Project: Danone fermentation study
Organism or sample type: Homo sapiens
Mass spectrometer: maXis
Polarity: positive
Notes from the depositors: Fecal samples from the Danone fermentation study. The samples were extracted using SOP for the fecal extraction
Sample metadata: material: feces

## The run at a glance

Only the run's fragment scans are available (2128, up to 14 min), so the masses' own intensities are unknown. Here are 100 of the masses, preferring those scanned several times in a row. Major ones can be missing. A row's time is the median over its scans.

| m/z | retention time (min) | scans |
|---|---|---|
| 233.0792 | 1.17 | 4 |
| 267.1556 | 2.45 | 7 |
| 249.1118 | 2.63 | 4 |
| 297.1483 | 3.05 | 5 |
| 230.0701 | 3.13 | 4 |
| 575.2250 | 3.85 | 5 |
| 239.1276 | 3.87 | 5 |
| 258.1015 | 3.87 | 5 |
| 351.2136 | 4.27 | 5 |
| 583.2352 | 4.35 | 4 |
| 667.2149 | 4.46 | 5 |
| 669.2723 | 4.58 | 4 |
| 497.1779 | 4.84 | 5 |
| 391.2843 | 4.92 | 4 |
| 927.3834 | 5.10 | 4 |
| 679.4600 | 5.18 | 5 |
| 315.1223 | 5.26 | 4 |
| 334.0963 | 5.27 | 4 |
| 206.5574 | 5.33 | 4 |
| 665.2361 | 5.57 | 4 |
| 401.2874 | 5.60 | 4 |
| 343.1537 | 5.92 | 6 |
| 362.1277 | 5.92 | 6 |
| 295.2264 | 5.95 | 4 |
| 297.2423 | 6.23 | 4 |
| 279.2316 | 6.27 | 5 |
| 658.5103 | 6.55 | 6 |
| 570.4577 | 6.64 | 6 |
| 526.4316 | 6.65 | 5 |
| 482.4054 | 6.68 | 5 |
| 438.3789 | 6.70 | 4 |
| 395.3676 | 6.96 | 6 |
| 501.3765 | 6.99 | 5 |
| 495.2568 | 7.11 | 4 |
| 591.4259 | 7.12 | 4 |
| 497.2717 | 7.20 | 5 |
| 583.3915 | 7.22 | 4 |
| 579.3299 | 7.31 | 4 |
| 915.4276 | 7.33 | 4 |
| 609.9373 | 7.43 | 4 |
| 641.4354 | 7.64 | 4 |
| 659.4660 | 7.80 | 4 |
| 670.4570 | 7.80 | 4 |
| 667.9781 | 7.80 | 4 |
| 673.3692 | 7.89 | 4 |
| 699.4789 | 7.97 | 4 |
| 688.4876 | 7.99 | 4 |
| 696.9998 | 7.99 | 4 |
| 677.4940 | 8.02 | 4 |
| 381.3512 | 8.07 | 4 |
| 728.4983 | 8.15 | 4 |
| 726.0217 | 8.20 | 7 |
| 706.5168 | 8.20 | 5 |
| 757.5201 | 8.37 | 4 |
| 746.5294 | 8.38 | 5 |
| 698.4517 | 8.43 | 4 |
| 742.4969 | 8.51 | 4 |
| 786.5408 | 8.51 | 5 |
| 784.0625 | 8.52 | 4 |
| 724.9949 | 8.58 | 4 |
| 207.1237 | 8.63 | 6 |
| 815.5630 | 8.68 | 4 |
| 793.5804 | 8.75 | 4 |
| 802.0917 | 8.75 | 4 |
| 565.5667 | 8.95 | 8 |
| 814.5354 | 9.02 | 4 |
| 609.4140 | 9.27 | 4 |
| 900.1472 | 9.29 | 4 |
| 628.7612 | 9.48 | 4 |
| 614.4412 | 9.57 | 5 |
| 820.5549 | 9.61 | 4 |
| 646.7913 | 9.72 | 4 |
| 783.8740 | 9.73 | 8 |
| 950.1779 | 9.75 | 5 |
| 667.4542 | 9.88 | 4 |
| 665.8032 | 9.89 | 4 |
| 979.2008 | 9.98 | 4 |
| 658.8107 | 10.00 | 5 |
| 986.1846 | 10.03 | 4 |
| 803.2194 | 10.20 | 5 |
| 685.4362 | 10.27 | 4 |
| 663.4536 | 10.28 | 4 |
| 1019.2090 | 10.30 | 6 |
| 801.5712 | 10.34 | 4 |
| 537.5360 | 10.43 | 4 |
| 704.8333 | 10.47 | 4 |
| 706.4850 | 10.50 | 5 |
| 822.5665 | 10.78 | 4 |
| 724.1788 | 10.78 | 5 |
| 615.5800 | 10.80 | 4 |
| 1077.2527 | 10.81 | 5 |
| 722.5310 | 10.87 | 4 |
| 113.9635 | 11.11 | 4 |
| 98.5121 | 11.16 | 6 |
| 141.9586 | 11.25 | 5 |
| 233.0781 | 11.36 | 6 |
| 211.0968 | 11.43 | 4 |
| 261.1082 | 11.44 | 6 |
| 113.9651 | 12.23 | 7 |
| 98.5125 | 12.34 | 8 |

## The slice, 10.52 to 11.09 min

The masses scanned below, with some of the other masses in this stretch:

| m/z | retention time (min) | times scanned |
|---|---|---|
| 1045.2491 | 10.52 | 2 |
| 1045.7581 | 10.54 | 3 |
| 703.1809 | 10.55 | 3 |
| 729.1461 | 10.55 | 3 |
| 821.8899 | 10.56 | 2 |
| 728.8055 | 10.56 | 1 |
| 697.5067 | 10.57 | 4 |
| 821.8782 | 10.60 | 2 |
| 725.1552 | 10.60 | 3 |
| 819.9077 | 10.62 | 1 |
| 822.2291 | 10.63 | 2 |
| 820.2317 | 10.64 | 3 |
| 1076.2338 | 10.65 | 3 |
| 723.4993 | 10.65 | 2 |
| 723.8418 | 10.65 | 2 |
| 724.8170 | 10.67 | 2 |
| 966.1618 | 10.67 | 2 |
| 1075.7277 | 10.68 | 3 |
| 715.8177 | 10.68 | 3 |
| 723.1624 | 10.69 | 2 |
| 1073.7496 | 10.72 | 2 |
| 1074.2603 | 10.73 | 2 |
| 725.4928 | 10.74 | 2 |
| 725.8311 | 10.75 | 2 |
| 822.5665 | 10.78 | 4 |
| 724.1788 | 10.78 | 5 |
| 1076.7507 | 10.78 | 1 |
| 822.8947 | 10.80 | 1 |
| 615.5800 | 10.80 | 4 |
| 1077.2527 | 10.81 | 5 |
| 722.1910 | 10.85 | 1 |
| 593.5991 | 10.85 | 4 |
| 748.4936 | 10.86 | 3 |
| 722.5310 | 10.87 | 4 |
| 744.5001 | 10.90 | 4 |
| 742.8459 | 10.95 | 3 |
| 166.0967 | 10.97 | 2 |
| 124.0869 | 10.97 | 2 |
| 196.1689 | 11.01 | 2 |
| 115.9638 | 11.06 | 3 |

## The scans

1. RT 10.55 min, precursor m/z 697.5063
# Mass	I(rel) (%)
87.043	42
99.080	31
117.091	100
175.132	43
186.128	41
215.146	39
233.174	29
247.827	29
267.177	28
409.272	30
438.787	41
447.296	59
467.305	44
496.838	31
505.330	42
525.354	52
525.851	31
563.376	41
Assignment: Low-mass fragments fit 117.091 C6H13O2+, 87.043 C4H7O2+.

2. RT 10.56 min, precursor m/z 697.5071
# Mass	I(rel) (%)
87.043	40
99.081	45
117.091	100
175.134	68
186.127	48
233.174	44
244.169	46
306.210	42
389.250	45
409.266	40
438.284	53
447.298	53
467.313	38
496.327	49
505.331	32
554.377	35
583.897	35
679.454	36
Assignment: Low-mass fragments fit 99.081 C6H11O+, 87.043 C4H7O2+.

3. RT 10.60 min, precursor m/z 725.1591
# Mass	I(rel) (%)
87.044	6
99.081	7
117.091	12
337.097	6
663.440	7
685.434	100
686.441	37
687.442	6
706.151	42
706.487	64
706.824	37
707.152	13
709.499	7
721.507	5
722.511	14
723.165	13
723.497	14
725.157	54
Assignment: Low-mass fragments fit 99.081 C6H11O+, 87.044 C4H7O2+.

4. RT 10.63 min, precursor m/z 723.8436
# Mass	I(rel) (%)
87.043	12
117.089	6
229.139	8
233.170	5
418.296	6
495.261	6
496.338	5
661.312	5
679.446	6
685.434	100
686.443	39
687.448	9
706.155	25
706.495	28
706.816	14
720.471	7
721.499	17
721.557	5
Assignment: Neutral losses: NH3 to 706.816. Low-mass fragments fit 87.043 C4H7O2+.

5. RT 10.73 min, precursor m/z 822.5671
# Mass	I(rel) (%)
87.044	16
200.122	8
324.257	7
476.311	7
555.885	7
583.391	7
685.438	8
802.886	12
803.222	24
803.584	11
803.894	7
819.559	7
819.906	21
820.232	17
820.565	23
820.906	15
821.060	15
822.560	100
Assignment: Low-mass fragments fit 87.044 C4H7O2+.

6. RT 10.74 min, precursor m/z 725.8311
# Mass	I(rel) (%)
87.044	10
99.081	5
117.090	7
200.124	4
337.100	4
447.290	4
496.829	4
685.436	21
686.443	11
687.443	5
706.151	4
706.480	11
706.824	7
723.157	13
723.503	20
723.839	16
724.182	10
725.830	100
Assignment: Low-mass fragments fit 99.081 C6H11O+, 87.044 C4H7O2+.

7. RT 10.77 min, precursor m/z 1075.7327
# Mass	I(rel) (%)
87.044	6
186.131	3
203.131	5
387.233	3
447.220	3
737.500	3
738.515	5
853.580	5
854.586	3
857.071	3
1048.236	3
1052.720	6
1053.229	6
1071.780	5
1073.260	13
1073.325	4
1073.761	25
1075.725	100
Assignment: Low-mass fragments fit 87.044 C4H7O2+.

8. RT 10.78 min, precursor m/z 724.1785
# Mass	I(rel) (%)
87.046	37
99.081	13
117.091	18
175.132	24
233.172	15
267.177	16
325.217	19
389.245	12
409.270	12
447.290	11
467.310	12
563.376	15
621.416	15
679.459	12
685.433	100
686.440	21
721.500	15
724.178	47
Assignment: Low-mass fragments fit 117.091 C6H13O2+, 99.081 C6H11O+.

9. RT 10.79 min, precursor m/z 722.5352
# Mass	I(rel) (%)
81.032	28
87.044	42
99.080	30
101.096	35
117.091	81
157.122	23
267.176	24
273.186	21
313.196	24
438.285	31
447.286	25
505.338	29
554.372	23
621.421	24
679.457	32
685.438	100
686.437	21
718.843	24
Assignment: Low-mass fragments fit 157.122 C9H17O2+, 117.091 C6H13O2+, 87.044 C4H7O2+.

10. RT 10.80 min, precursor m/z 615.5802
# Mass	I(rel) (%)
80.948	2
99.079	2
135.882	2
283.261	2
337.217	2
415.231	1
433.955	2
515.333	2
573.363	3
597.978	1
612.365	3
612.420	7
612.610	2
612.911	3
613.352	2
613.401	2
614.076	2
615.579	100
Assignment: Ion formula probably C38H76N2NaO2+. This ion alone may not settle the call.

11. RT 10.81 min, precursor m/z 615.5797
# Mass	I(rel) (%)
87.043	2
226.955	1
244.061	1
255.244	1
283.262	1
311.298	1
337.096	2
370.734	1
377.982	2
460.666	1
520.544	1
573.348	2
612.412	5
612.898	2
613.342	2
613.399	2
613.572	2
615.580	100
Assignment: Ion formula probably C38H76N2NaO2+. This ion alone may not settle the call.

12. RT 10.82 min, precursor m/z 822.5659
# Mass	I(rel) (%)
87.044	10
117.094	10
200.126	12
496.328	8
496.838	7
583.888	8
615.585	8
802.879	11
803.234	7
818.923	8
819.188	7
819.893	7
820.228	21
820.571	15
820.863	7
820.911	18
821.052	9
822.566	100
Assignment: Low-mass fragments fit 87.044 C4H7O2+.

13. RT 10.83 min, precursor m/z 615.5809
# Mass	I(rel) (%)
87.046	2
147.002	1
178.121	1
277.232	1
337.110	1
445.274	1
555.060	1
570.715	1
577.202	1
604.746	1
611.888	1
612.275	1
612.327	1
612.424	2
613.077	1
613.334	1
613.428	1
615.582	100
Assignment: Ion formula probably C38H76N2NaO2+. This ion alone may not settle the call.

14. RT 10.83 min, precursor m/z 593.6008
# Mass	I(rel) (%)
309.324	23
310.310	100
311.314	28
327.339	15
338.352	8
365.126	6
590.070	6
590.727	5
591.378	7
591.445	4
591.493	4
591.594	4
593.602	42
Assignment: [M+H]+ of C38H76N2O2; a weak lead is CCCCCCCCCCCCCCCCCC(=O)NCCNC(=O)CCCCCCCCCCCCCCCCC or something close to it. A better scan would help confirm this.
Annotated peaks:
  593.602 = precursor
  310.310 = C20H40NO+

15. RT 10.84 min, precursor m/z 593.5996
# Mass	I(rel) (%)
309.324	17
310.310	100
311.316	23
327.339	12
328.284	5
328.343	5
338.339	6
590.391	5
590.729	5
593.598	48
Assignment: [M+H]+ of C38H76N2O2; a weak lead is CCCCCCCCCCCCCCCCCC(=O)NCCNC(=O)CCCCCCCCCCCCCCCCC or something close to it. A better scan would help confirm this.
Annotated peaks:
  593.598 = precursor
  310.310 = C20H40NO+

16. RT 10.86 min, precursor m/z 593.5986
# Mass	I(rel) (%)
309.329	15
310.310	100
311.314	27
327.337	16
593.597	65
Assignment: [M+H]+ of C38H76N2O2; a weak lead is CCCCCCCCCCCCCCCCCC(=O)NCCNC(=O)CCCCCCCCCCCCCCCCC or something close to it. A better scan would help confirm this.
Annotated peaks:
  593.597 = precursor
  327.337 = C20H43N2O+
  310.310 = C20H40NO+

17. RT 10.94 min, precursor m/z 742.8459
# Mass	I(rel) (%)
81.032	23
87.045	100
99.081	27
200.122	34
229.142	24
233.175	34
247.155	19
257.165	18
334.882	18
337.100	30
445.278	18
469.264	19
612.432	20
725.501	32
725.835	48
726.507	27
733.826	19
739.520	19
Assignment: Low-mass fragments fit 99.081 C6H11O+, 87.045 C4H7O2+.

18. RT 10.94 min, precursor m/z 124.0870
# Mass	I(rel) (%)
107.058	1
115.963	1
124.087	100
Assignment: Composition C6H10N3+; not identified further. A better scan would help confirm this.

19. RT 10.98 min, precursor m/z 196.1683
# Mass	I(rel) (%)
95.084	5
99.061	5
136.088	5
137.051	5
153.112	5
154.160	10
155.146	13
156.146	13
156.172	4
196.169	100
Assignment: Composition C12H22NO+; not identified further. A better scan would help confirm this.

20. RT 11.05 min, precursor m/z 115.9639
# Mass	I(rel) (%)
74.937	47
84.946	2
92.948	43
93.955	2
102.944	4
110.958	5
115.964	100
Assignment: Reads as inorganic or metal-containing ion.

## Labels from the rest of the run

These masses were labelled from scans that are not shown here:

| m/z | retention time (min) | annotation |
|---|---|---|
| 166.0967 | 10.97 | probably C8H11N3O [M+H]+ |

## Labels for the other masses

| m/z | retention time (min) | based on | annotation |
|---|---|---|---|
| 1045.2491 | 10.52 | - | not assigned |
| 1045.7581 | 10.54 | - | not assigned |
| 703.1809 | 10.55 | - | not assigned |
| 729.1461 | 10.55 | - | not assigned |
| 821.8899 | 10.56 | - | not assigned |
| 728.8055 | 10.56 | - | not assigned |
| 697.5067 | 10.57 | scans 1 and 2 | not assigned |
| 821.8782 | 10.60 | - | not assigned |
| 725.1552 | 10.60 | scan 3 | not assigned |
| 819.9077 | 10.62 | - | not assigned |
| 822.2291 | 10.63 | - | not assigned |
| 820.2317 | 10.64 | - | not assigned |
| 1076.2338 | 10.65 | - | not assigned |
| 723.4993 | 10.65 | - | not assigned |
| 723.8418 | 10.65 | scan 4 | not assigned |
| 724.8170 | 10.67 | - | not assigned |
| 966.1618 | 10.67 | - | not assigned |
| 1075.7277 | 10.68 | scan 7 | not assigned |
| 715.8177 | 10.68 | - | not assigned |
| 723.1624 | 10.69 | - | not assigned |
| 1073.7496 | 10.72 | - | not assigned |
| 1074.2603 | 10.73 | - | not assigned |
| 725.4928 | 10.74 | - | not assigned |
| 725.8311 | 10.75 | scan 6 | not assigned |
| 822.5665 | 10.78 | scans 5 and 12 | not assigned |
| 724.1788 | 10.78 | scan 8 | not assigned |
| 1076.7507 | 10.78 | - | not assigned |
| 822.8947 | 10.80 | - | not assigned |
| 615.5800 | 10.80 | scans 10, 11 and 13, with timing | probably [M+Na]+ of the molecule that gives 593.5991 (C38H76N2O2), usually a lab contaminant |
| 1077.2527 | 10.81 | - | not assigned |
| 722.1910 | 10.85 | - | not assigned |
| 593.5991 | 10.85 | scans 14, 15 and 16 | tentatively CCCCCCCCCCCCCCCCCC(=O)NCCNC(=O)CCCCCCCCCCCCCCCCC or an isomer, C38H76N2O2 [M+H]+, usually a lab contaminant |
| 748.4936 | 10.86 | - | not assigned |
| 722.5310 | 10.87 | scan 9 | not assigned |
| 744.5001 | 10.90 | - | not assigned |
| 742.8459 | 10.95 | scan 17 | not assigned |
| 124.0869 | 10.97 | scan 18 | probably C6H10N3+ |
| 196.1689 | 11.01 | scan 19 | probably C12H22NO+ |
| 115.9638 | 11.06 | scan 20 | probably an inorganic or metal-containing ion |

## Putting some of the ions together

- At 10.85 min, 2 masses probably come from one molecule, tentatively CCCCCCCCCCCCCCCCCC(=O)NCCNC(=O)CCCCCCCCCCCCCCCCC or an isomer (C38H76N2O2), usually a lab contaminant: 593.5991 [M+H]+ and 615.5800 [M+Na]+.